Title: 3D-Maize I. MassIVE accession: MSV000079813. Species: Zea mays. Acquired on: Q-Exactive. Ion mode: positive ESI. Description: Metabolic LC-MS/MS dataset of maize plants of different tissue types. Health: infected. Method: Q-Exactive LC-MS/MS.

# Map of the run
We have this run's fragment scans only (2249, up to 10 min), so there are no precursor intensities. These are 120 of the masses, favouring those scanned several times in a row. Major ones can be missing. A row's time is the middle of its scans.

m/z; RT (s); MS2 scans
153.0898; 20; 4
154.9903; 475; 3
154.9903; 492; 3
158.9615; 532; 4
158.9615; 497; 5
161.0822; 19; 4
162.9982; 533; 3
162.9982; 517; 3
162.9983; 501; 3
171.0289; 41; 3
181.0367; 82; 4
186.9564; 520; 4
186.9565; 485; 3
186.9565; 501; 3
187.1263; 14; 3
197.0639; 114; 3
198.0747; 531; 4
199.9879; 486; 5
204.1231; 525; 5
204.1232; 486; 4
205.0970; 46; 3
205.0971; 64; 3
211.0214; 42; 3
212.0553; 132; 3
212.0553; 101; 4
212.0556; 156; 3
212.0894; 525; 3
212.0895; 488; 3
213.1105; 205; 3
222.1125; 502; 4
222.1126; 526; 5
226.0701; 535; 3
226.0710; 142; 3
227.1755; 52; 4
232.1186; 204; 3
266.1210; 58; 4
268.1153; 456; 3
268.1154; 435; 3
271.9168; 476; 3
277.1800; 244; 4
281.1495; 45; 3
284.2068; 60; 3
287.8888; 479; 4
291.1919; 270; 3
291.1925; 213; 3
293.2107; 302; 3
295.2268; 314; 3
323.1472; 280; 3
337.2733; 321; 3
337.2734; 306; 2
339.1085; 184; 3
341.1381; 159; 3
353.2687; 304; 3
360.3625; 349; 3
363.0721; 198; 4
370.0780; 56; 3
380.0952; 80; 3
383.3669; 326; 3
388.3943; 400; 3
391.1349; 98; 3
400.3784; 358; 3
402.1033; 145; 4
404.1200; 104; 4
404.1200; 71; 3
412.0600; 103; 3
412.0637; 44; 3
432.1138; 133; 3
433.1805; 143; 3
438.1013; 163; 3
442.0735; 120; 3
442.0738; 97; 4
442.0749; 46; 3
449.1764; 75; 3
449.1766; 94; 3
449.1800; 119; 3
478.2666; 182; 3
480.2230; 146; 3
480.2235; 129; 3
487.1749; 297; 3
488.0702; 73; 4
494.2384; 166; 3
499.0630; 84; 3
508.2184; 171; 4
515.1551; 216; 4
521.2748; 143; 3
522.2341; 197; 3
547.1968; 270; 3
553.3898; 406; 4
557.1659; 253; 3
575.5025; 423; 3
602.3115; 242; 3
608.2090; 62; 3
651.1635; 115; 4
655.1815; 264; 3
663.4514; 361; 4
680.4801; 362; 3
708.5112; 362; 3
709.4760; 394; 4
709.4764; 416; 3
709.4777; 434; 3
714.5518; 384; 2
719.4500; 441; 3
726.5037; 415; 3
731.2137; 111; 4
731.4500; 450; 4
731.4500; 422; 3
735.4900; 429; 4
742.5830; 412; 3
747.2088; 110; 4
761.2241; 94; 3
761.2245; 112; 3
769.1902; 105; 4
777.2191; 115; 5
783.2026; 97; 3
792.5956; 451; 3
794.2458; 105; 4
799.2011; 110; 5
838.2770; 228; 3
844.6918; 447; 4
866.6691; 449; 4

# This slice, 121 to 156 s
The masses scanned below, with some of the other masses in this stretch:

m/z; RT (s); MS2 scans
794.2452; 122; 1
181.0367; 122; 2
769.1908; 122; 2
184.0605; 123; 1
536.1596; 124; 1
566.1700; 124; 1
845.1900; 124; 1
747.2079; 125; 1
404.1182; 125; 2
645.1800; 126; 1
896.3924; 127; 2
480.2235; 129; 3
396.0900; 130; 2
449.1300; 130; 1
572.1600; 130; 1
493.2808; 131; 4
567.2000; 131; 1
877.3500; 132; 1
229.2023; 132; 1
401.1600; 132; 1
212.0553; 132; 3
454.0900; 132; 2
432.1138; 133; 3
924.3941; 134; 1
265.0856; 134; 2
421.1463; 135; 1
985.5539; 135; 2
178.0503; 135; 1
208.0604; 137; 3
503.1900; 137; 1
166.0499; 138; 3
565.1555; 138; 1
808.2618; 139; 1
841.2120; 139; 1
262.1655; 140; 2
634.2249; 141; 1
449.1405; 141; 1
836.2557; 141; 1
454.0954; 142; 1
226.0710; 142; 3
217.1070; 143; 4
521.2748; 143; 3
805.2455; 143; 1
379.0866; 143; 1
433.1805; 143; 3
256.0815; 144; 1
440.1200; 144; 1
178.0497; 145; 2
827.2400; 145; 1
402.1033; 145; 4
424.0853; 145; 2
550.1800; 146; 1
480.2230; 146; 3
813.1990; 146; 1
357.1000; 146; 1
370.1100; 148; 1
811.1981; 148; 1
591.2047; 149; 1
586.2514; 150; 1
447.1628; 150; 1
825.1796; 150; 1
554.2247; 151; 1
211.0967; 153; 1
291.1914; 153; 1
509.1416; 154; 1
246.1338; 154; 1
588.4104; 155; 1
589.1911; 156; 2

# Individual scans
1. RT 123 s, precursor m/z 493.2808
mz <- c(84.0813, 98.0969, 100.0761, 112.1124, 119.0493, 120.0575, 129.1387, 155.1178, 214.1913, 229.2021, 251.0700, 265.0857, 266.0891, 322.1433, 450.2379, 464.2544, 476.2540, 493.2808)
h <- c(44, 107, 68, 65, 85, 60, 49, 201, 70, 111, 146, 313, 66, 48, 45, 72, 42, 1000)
Ion C28H37N4O4+, likely [M+H]+ of C28H36N4O4; structure open. Estimated probability 0.92.
Peak formulas, by exact mass:
- 493.2808: C28H37N4O4+ precursor
- 476.2540: C28H34N3O4+
- 464.2544: C27H34N3O4+
- 322.1433: C18H18N4O2+•
- 229.2021: C11H25N4O+
- 214.1913: C11H24N3O+
- 155.1178: C8H15N2O+
- 129.1387: C7H17N2+
- 120.0575: C8H8O+•
- 119.0493: C8H7O+
- 112.1124: C7H14N+
- 100.0761: C5H10NO+
- 98.0969: C6H12N+
- 84.0813: C5H10N+
Candidates for C28H36N4O4 [M+H]+, with the chance of each:
- 27% O=C1C2c3cc(ccc3OC2c2ccc(O)cc2)C2CC(O)=NCCCN1CCCCNCCCN2
- 15% O=C1CC2NCCCNCCCCN(CCCN1)C(=O)C=Cc1ccc(O)c(c1)Oc1ccc2cc1
- 14% O=C1CC2NCCCNCCCCN(CCCN1)C(=O)C1c3c(cccc32)OC1c1ccc(O)cc1
- 44% none of these

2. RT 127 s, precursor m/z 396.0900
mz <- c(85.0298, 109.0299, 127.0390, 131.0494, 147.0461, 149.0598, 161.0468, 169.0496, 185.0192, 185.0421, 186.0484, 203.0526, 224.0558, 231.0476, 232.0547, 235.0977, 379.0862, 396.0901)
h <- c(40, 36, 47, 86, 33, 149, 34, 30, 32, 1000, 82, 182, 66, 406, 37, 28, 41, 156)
[M+Na]+ of C15H19NO10; a weak lead is DIMBOA + O-Hex, COc1ccc2c(c1)OC(OC1OC(CO)C(O)C(O)C1O)C(=O)N2O or something close to it. This scan alone may not settle the call. Estimated probability 0.67.
Peak formulas, by exact mass:
- 396.0901: C15H19NNaO10+ precursor
- 231.0476: C7H12NaO7+
- 224.0558: C10H10NO5+
- 203.0526: C6H12NaO6+
- 185.0421: C6H10NaO5+
- 149.0598: C9H9O2+
- 131.0494: C9H7O+
- 127.0390: C6H7O3+

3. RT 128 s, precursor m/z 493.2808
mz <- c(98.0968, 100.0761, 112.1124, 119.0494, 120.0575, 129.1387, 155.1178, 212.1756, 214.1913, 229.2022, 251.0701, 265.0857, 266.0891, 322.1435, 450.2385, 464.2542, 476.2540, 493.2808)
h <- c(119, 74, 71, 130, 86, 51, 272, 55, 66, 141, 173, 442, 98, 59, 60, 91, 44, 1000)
[M+H]+ of C28H36N4O4; a weak lead is O=C1C2c3cc(ccc3OC2c2ccc(O)cc2)C2CC(O)=NCCCN1CCCCNCCCN2 or something close to it. Estimated probability 0.52. Likely class: 2-arylbenzofuran flavonoids.
Peak formulas, by exact mass:
- 493.2808: C28H37N4O4+ precursor
- 476.2540: C28H34N3O4+
- 464.2542: C27H34N3O4+
- 450.2385: C26H32N3O4+
- 229.2022: C11H25N4O+
- 214.1913: C11H24N3O+
- 212.1756: C11H22N3O+
- 155.1178: C8H15N2O+
- 129.1387: C7H17N2+
- 120.0575: C8H8O+•
- 119.0494: C8H7O+
- 112.1124: C7H14N+
- 100.0761: C5H10NO+
- 98.0968: C6H12N+
Candidates for C28H36N4O4 [M+H]+, with the chance of each:
- 35% O=C1C2c3cc(ccc3OC2c2ccc(O)cc2)C2CC(O)=NCCCN1CCCCNCCCN2
- 12% O=C1CC2NCCCNCCCCN(CCCN1)C(=O)C=Cc1ccc(O)c(c1)Oc1ccc2cc1
- 11% O=C1CC2NCCCNCCCCN(CCCN1)C(=O)C1c3c(cccc32)OC1c1ccc(O)cc1
- 6% O=C1CC2NCCCCNCCCN(CCCN1)C(=O)C1c3cc2ccc3OC1c1ccc(O)cc1
- 36% none of these

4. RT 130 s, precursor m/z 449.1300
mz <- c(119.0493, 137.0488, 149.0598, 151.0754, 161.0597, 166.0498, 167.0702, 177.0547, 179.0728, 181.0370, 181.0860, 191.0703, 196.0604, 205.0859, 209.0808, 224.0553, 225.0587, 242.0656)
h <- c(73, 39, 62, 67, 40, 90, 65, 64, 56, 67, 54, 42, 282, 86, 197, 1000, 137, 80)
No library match. Formula candidates: C19H21N4O9+ 0.47.

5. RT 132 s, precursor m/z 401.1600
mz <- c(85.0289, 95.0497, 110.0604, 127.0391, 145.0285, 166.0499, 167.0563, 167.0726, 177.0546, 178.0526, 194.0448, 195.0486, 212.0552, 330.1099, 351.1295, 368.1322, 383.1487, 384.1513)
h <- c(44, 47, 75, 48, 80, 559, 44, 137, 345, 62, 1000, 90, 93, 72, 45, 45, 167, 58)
Composition C22H25O7+; not identified further. This scan alone may not settle the call. Some main peaks are unassigned, so the spectrum may be mixed.

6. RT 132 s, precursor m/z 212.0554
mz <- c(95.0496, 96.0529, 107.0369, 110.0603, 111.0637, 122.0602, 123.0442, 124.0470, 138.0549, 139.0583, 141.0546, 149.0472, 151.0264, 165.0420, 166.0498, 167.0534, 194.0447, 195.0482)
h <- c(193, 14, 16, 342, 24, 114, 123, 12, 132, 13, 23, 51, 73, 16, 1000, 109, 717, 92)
Likely DIMBOA, COc1ccc2c(c1)OC(O)C(=O)N2O (C9H9NO5, [M+H]+). Estimated probability 0.80. Likely class: Benzoxazines.
Peak formulas, by exact mass:
- 194.0447: C9H8NO4+
- 166.0498: C8H8NO3+
- 138.0549: C7H8NO2+
- 123.0442: C7H7O2+
- 122.0602: C7H8NO+
- 110.0603: C6H8NO+
- 95.0496: C6H7O+
Candidates for C9H9NO5 [M+H]+, with the chance of each:
- 80% DIMBOA, COc1ccc2c(c1)OC(O)C(=O)N2O
- 20% none of these

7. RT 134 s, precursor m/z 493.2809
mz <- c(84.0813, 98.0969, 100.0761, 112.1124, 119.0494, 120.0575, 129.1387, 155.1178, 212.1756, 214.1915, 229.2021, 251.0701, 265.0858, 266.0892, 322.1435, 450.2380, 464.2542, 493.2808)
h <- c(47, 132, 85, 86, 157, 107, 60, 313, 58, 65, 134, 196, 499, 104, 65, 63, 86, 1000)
[M+H]+ of C28H36N4O4; a weak lead is O=C1C2c3cc(ccc3OC2c2ccc(O)cc2)C2CC(O)=NCCCN1CCCCNCCCN2 or something close to it. Estimated probability 0.52. Likely class: 2-arylbenzofuran flavonoids.
Peak formulas, by exact mass:
- 493.2808: C28H37N4O4+ precursor
- 464.2542: C27H34N3O4+
- 229.2021: C11H25N4O+
- 214.1915: C11H24N3O+
- 212.1756: C11H22N3O+
- 155.1178: C8H15N2O+
- 129.1387: C7H17N2+
- 120.0575: C8H8O+•
- 119.0494: C8H7O+
- 112.1124: C7H14N+
- 100.0761: C5H10NO+
- 98.0969: C6H12N+
- 84.0813: C5H10N+
Candidates for C28H36N4O4 [M+H]+, with the chance of each:
- 35% O=C1C2c3cc(ccc3OC2c2ccc(O)cc2)C2CC(O)=NCCCN1CCCCNCCCN2
- 12% O=C1CC2NCCCNCCCCN(CCCN1)C(=O)C=Cc1ccc(O)c(c1)Oc1ccc2cc1
- 11% O=C1CC2NCCCNCCCCN(CCCN1)C(=O)C1c3c(cccc32)OC1c1ccc(O)cc1
- 6% O=C1CC2NCCCCNCCCN(CCCN1)C(=O)C1c3cc2ccc3OC1c1ccc(O)cc1
- 36% none of these

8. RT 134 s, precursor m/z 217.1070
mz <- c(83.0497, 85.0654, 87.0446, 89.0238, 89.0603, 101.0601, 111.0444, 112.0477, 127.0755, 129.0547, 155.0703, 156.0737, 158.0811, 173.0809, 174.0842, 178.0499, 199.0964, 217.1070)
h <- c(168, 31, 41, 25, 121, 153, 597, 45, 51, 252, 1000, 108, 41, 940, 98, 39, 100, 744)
[M+H]+ of C10H16O5; a weak lead is Lactone G (AA-DEG), O=C1CCCCC(=O)OCCOCCO1 or something close to it. Estimated probability 0.63.
Peak formulas, by exact mass:
- 217.1070: C10H17O5+ precursor
- 199.0964: C10H15O4+
- 173.0809: C8H13O4+
- 155.0703: C8H11O3+
- 129.0547: C6H9O3+
- 127.0755: C7H11O2+
- 111.0444: C6H7O2+
- 101.0601: C5H9O2+
- 89.0603: C4H9O2+
- 87.0446: C4H7O2+
- 83.0497: C5H7O+
Candidates for C10H16O5 [M+H]+, with the chance of each:
- 31% Lactone G (AA-DEG), O=C1CCCCC(=O)OCCOCCO1
- 69% none of these

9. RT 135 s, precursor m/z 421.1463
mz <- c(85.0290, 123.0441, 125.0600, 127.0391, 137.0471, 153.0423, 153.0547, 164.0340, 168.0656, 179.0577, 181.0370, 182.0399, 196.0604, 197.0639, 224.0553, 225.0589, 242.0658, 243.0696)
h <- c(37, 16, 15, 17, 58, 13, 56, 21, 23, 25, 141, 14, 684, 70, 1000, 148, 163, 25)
Likely COc1ccc2c(c1OC)OC(OC1OC(CO)C(O)C(O)C1O)C(=O)N2O or a close isomer (C16H21NO11, [M+NH4]+). Estimated probability 0.72. Likely class: Organooxygen compounds.
Peak formulas, by exact mass:
- 242.0658: C10H12NO6+
- 224.0553: C10H10NO5+
- 196.0604: C9H10NO4+
- 181.0370: C8H7NO4+•
- 153.0547: C8H9O3+

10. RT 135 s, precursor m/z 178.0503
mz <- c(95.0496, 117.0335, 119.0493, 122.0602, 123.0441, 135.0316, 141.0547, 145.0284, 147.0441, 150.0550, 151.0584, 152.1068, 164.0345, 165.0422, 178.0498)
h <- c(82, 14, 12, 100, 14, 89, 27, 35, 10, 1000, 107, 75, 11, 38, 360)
Ion C9H8NO3+, likely [M+H]+ of C9H7NO3; structure open. Estimated probability 0.82.
Peak formulas, by exact mass:
- 178.0498: C9H8NO3+ precursor
- 150.0550: C8H8NO2+
- 122.0602: C7H8NO+
- 95.0496: C6H7O+
Candidates for C9H7NO3 [M+H]+, with the chance of each:
- 18% 5-Methoxyisatin, COc1ccc2c(c1)C(=O)C(=O)N2
- 82% none of these

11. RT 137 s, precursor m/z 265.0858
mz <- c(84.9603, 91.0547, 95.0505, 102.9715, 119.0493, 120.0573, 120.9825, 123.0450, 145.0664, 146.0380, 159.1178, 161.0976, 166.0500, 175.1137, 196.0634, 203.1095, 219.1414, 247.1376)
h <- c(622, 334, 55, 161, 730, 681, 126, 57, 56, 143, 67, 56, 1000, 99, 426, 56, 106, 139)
Composition C17H13O3+; not identified further. This scan alone may not settle the call. Some main peaks are unassigned, so the spectrum may be mixed.

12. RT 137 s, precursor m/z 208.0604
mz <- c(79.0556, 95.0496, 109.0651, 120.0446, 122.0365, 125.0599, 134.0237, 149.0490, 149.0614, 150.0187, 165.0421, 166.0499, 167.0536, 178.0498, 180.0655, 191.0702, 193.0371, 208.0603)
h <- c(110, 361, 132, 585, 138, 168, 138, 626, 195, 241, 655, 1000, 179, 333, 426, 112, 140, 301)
Ion C10H10NO4+, likely [M+H]+ of C10H9NO4; structure open. This scan alone may not settle the call. Estimated probability 0.83.
Peak formulas, by exact mass:
- 208.0603: C10H10NO4+ precursor
- 193.0371: C9H7NO4+•
- 180.0655: C9H10NO3+
- 178.0498: C9H8NO3+
- 166.0499: C8H8NO3+
- 165.0421: C8H7NO3+•
- 150.0187: C7H4NO3+
- 134.0237: C7H4NO2+
- 125.0599: C7H9O2+
- 122.0365: C7H6O2+•
- 120.0446: C7H6NO+
- 109.0651: C7H9O+
- 95.0496: C6H7O+
Candidates for C10H9NO4 [M+H]+, with the chance of each:
- 10% 4,5-dimethoxy-1H-indole-2,3-dione, COc1ccc2c(c1OC)C(=O)C(=O)N2
- 8% 4,7-dimethoxy-1H-indole-2,3-dione, COc1ccc(OC)c2c1NC(=O)C2=O
- 4% 4,6-dimethoxy-1H-indole-2,3-dione, COc1cc2c(c(OC)c1)C(=O)C(=O)N2
- 78% none of these

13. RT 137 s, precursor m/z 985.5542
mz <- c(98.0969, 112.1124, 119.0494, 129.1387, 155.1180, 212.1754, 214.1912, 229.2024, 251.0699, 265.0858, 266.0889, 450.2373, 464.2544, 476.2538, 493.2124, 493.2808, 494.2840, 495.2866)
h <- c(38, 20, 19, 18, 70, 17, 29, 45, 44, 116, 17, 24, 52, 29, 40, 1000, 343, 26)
Best ion formula, uncertain: C56H73N8O8+. Estimated probability 0.62.
Peak formulas, by exact mass:
- 229.2024: C11H25N4O+
- 155.1180: C8H15N2O+

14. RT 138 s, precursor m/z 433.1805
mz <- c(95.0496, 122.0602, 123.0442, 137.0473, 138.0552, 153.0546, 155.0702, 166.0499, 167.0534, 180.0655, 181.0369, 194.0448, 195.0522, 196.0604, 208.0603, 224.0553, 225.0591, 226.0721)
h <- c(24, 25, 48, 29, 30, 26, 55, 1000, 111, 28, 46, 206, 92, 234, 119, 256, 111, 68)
Ion C18H29N2O10+, likely [M+NH4]+ of C18H25NO10; structure open. Estimated probability 0.80.
Peak formulas, by exact mass:
- 226.0721: C10H12NO5+
- 224.0553: C10H10NO5+
- 208.0603: C10H10NO4+
- 196.0604: C9H10NO4+
- 194.0448: C9H8NO4+
- 166.0499: C8H8NO3+
- 155.0702: C8H11O3+
- 123.0442: C7H7O2+

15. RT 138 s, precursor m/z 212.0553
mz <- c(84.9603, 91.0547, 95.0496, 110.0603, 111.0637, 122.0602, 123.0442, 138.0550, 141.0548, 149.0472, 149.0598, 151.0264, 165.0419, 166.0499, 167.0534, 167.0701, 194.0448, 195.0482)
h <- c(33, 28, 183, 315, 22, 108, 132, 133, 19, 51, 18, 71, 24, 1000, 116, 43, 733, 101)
Likely DIMBOA, COc1ccc2c(c1)OC(O)C(=O)N2O (C9H9NO5, [M+H]+). Estimated probability 0.79. Likely class: Benzoxazines.
Peak formulas, by exact mass:
- 194.0448: C9H8NO4+
- 166.0499: C8H8NO3+
- 138.0550: C7H8NO2+
- 123.0442: C7H7O2+
- 122.0602: C7H8NO+
- 110.0603: C6H8NO+
- 95.0496: C6H7O+
Candidates for C9H9NO5 [M+H]+, with the chance of each:
- 79% DIMBOA, COc1ccc2c(c1)OC(O)C(=O)N2O
- 21% none of these

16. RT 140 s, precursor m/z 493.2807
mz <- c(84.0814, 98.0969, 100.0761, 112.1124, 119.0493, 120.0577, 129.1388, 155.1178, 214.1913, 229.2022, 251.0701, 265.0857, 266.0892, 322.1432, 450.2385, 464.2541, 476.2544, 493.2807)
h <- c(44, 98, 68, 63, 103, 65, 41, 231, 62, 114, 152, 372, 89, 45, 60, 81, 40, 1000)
Ion C28H37N4O4+, likely [M+H]+ of C28H36N4O4; structure open. Estimated probability 0.92.
Peak formulas, by exact mass:
- 493.2807: C28H37N4O4+ precursor
- 476.2544: C28H34N3O4+
- 464.2541: C27H34N3O4+
- 450.2385: C26H32N3O4+
- 322.1432: C18H18N4O2+•
- 229.2022: C11H25N4O+
- 214.1913: C11H24N3O+
- 155.1178: C8H15N2O+
- 129.1388: C7H17N2+
- 120.0577: C8H8O+•
- 119.0493: C8H7O+
- 112.1124: C7H14N+
- 100.0761: C5H10NO+
- 98.0969: C6H12N+
- 84.0814: C5H10N+
Candidates for C28H36N4O4 [M+H]+, with the chance of each:
- 27% O=C1C2c3cc(ccc3OC2c2ccc(O)cc2)C2CC(O)=NCCCN1CCCCNCCCN2
- 15% O=C1CC2NCCCNCCCCN(CCCN1)C(=O)C=Cc1ccc(O)c(c1)Oc1ccc2cc1
- 14% O=C1CC2NCCCNCCCCN(CCCN1)C(=O)C1c3c(cccc32)OC1c1ccc(O)cc1
- 44% none of these

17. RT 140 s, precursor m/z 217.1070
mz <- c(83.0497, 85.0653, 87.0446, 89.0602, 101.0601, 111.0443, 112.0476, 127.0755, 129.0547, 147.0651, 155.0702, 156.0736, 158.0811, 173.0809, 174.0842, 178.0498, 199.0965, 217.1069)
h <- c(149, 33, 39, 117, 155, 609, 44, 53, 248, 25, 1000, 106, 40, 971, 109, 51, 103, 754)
[M+H]+ of C10H16O5; a weak lead is Lactone G (AA-DEG), O=C1CCCCC(=O)OCCOCCO1 or something close to it. Estimated probability 0.63.
Peak formulas, by exact mass:
- 217.1069: C10H17O5+ precursor
- 199.0965: C10H15O4+
- 173.0809: C8H13O4+
- 155.0702: C8H11O3+
- 129.0547: C6H9O3+
- 127.0755: C7H11O2+
- 111.0443: C6H7O2+
- 101.0601: C5H9O2+
- 89.0602: C4H9O2+
- 83.0497: C5H7O+
Candidates for C10H16O5 [M+H]+, with the chance of each:
- 31% Lactone G (AA-DEG), O=C1CCCCC(=O)OCCOCCO1
- 69% none of these

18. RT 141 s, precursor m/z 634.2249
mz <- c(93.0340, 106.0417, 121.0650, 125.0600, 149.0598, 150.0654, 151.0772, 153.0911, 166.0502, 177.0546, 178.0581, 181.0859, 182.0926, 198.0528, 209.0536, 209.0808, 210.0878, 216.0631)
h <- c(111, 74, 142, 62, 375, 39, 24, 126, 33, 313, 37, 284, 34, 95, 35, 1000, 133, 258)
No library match. Formula candidates: C29H36N3O13+ 0.09. By mass alone: 125.0600 C7H9O2+, 121.0650 C8H9O+, 93.0340 C6H5O+.

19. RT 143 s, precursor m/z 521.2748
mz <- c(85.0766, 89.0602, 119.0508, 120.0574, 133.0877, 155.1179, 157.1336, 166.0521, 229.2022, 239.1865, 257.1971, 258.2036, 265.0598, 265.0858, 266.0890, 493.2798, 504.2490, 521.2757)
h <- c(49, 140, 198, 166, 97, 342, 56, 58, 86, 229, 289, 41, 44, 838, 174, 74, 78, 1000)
Best ion formula, uncertain: C29H37N4O5+. Estimated probability 0.63.
Peak formulas, by exact mass:
- 521.2757: C29H37N4O5+ precursor
- 504.2490: C29H34N3O5+
- 257.1971: C12H25N4O2+
- 239.1865: C12H23N4O+
- 229.2022: C11H25N4O+
- 157.1336: C8H17N2O+
- 155.1179: C8H15N2O+
- 120.0574: C8H8O+•
- 85.0766: C4H9N2+

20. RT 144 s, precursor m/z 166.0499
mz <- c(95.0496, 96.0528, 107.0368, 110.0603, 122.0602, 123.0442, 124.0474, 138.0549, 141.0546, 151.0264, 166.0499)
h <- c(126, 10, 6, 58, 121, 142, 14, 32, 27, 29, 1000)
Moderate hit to Coixol, COc1ccc2[nH]c(=O)oc2c1; C8H7NO3 as [M+H]+. The formula is firmer than the structure. (Benzoxazoles).
Peak formulas, by exact mass:
- 166.0499: C8H8NO3+ precursor
- 151.0264: C7H5NO3+•
- 138.0549: C7H8NO2+
- 123.0442: C7H7O2+
- 122.0602: C7H8NO+
- 110.0603: C6H8NO+
- 95.0496: C6H7O+

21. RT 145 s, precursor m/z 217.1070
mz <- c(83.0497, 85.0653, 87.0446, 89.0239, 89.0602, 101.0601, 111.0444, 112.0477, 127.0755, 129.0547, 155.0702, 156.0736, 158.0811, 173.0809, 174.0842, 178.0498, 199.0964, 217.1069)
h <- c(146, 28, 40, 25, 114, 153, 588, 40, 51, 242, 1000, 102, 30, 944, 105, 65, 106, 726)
[M+H]+ of C10H16O5; a weak lead is Lactone G (AA-DEG), O=C1CCCCC(=O)OCCOCCO1 or something close to it. Estimated probability 0.63.
Peak formulas, by exact mass:
- 217.1069: C10H17O5+ precursor
- 199.0964: C10H15O4+
- 173.0809: C8H13O4+
- 155.0702: C8H11O3+
- 129.0547: C6H9O3+
- 127.0755: C7H11O2+
- 111.0444: C6H7O2+
- 101.0601: C5H9O2+
- 89.0602: C4H9O2+
- 87.0446: C4H7O2+
- 83.0497: C5H7O+
Candidates for C10H16O5 [M+H]+, with the chance of each:
- 31% Lactone G (AA-DEG), O=C1CCCCC(=O)OCCOCCO1
- 69% none of these

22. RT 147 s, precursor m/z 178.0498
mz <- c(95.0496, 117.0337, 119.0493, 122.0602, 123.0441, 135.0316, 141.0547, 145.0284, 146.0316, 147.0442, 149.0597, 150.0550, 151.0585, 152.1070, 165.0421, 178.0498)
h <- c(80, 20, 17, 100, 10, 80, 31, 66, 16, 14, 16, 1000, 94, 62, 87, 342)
Ion C9H8NO3+, likely [M+H]+ of C9H7NO3; structure open. Estimated probability 0.82.
Peak formulas, by exact mass:
- 178.0498: C9H8NO3+ precursor
- 150.0550: C8H8NO2+
- 122.0602: C7H8NO+
- 95.0496: C6H7O+
Candidates for C9H7NO3 [M+H]+, with the chance of each:
- 18% 5-Methoxyisatin, COc1ccc2c(c1)C(=O)C(=O)N2
- 82% none of these

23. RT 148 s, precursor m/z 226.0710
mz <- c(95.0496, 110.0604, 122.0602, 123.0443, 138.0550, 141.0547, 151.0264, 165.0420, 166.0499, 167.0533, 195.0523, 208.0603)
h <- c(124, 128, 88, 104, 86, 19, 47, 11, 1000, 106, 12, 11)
Composition C10H12NO5+; not identified further. Estimated probability 1.00.
Peak formulas, by exact mass:
- 166.0499: C8H8NO3+
- 138.0550: C7H8NO2+
- 123.0443: C7H7O2+
- 122.0602: C7H8NO+
- 110.0604: C6H8NO+
- 95.0496: C6H7O+

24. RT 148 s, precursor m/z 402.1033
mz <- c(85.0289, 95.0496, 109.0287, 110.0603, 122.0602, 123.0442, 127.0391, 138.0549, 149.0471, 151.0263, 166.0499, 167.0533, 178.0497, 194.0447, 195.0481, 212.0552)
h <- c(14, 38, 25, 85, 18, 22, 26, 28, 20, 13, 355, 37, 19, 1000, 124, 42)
Ion C16H20NO11+, likely [M+H]+ of C16H19NO11; structure open. Estimated probability 0.99.
Peak formulas, by exact mass:
- 212.0552: C9H10NO5+
- 194.0447: C9H8NO4+
- 166.0499: C8H8NO3+
- 110.0603: C6H8NO+

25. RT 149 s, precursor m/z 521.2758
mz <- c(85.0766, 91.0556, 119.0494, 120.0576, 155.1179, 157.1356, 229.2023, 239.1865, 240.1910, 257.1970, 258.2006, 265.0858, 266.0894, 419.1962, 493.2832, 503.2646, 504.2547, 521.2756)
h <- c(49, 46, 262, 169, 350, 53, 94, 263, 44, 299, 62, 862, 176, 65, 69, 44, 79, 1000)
Best ion formula, uncertain: C29H37N4O5+. Estimated probability 0.63.
Peak formulas, by exact mass:
- 521.2756: C29H37N4O5+ precursor
- 493.2832: C28H37N4O4+
- 419.1962: C25H27N2O4+
- 257.1970: C12H25N4O2+
- 239.1865: C12H23N4O+
- 229.2023: C11H25N4O+
- 155.1179: C8H15N2O+
- 120.0576: C8H8O+•
- 119.0494: C8H7O+
- 85.0766: C4H9N2+

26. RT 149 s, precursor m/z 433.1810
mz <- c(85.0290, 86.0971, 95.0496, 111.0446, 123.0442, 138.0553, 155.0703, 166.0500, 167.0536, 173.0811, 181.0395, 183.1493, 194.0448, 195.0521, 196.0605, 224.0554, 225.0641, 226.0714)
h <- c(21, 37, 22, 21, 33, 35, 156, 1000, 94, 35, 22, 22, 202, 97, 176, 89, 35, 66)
Ion C18H29N2O10+, likely [M+NH4]+ of C18H25NO10; structure open. Estimated probability 0.79.
Peak formulas, by exact mass:
- 226.0714: C10H12NO5+
- 224.0554: C10H10NO5+
- 196.0605: C9H10NO4+
- 194.0448: C9H8NO4+
- 166.0500: C8H8NO3+
- 155.0703: C8H11O3+

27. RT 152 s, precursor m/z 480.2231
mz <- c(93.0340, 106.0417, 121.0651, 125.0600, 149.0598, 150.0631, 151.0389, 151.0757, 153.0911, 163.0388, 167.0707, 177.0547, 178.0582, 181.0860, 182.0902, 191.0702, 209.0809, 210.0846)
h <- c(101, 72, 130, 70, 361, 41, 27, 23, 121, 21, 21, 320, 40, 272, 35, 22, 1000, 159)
Ion C24H34NO9+, likely [M+NH4]+ of C24H30O9; structure open. Estimated probability 0.96.
Peak formulas, by exact mass:
- 209.0809: C11H13O4+
- 181.0860: C10H13O3+
- 177.0547: C10H9O3+
- 153.0911: C9H13O2+
- 149.0598: C9H9O2+
- 125.0600: C7H9O2+
- 121.0651: C8H9O+
- 93.0340: C6H5O+

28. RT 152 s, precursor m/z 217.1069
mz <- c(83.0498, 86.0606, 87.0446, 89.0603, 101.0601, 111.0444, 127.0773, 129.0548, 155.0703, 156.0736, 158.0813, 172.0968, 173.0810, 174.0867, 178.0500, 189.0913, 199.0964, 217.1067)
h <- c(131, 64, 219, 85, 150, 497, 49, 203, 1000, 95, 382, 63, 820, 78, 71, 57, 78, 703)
[M+H]+ of C10H16O5; a weak lead is Lactone G (AA-DEG), O=C1CCCCC(=O)OCCOCCO1 or something close to it. Estimated probability 0.61.
Peak formulas, by exact mass:
- 217.1067: C10H17O5+ precursor
- 199.0964: C10H15O4+
- 173.0810: C8H13O4+
- 155.0703: C8H11O3+
- 129.0548: C6H9O3+
- 111.0444: C6H7O2+
- 101.0601: C5H9O2+
- 89.0603: C4H9O2+
- 87.0446: C4H7O2+
- 83.0498: C5H7O+
Candidates for C10H16O5 [M+H]+, with the chance of each:
- 30% Lactone G (AA-DEG), O=C1CCCCC(=O)OCCOCCO1
- 70% none of these

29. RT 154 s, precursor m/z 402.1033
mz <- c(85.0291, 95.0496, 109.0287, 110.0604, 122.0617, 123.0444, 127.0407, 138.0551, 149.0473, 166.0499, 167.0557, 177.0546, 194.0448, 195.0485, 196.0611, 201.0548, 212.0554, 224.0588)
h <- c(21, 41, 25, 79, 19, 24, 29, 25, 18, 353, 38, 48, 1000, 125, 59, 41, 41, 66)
Ion C16H20NO11+, likely [M+H]+ of C16H19NO11; structure open. Estimated probability 0.99.
Peak formulas, by exact mass:
- 212.0554: C9H10NO5+
- 201.0548: C12H9O3+
- 196.0611: C9H10NO4+
- 194.0448: C9H8NO4+
- 177.0546: C10H9O3+
- 166.0499: C8H8NO3+
- 110.0604: C6H8NO+
- 95.0496: C6H7O+

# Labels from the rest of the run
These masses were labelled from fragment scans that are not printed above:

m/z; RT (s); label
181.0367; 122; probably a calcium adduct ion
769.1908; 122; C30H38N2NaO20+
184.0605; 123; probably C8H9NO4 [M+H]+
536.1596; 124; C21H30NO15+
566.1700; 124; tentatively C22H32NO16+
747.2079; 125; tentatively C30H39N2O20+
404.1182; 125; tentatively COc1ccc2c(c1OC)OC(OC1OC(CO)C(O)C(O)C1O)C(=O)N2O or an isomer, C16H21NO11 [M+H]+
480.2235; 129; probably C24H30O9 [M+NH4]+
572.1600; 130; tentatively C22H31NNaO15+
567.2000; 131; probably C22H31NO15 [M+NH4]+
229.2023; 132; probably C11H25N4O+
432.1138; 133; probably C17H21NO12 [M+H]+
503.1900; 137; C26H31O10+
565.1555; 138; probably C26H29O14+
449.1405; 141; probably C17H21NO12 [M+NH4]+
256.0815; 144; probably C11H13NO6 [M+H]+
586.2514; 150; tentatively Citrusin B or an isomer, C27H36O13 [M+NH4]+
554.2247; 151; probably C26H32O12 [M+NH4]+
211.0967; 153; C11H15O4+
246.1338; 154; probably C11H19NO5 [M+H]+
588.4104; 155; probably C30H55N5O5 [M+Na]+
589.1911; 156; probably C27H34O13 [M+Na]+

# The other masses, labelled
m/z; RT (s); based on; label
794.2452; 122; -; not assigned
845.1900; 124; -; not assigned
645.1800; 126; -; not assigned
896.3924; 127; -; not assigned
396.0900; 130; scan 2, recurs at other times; tentatively DIMBOA + O-Hex or an isomer, C15H19NO10 [M+Na]+ (perhaps background, or a peak's tail)
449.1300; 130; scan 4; not assigned
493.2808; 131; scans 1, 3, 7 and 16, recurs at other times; tentatively O=C1C2c3cc(ccc3OC2c2ccc(O)cc2)C2CC(O)=NCCCN1CCCCNCCCN2 or an isomer, C28H36N4O4 [M+H]+ (perhaps background, or a peak's tail)
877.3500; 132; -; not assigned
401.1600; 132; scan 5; probably C22H25O7+ (the spectrum may be mixed)
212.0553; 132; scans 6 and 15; likely DIMBOA, C9H9NO5 [M+H]+
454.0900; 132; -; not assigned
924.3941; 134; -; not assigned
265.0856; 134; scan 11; probably C17H13O3+ (the spectrum may be mixed)
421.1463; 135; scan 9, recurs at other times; likely COc1ccc2c(c1OC)OC(OC1OC(CO)C(O)C(O)C1O)C(=O)N2O or an isomer, C16H21NO11 [M+NH4]+ (perhaps background, or a peak's tail)
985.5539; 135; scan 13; tentatively C56H73N8O8+
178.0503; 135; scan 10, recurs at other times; probably C9H7NO3 [M+H]+ (perhaps background, or a peak's tail)
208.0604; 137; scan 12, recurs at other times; probably C10H9NO4 [M+H]+ (perhaps background, or a peak's tail)
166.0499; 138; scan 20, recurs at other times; tentatively Coixol or an isomer, C8H7NO3 [M+H]+ (perhaps background, or a peak's tail)
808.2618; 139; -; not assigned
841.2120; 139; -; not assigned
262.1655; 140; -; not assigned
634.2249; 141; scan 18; not assigned
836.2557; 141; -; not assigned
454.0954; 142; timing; probably [M+Na]+ of the molecule that gives 449.1405 (C17H21NO12)
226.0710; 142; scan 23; C10H12NO5+
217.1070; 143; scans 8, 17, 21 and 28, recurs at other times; tentatively Lactone G (AA-DEG) or an isomer, C10H16O5 [M+H]+, usually a lab contaminant (perhaps background, or a peak's tail)
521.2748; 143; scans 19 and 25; tentatively C29H37N4O5+
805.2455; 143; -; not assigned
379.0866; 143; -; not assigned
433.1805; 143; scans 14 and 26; probably C18H25NO10 [M+NH4]+
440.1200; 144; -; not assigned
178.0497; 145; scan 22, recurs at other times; probably C9H7NO3 [M+H]+ (perhaps background, or a peak's tail)
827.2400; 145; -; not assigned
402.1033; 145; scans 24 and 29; probably C16H19NO11 [M+H]+
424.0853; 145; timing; probably [M+Na]+ of the molecule that gives 402.1033 (C16H19NO11)
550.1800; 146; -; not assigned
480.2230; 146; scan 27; probably C24H30O9 [M+NH4]+
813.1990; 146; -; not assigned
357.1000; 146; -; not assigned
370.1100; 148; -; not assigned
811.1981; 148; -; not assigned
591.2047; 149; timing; probably [M+Na]+ of the molecule that gives 586.2514 (tentatively Citrusin B or an isomer)
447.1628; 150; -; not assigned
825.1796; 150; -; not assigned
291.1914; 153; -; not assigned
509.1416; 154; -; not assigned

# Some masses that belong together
- At 141 s, 2 masses probably come from one molecule, C17H21NO12: 449.1405 [M+NH4]+ and 454.0954 [M+Na]+.
- At 145 s, 2 masses probably come from one molecule, C16H19NO11: 402.1033 [M+H]+ and 424.0853 [M+Na]+.
- At 150 s, 2 masses probably come from one molecule, tentatively Citrusin B or an isomer (C27H36O13): 586.2514 [M+NH4]+ and 591.2047 [M+Na]+.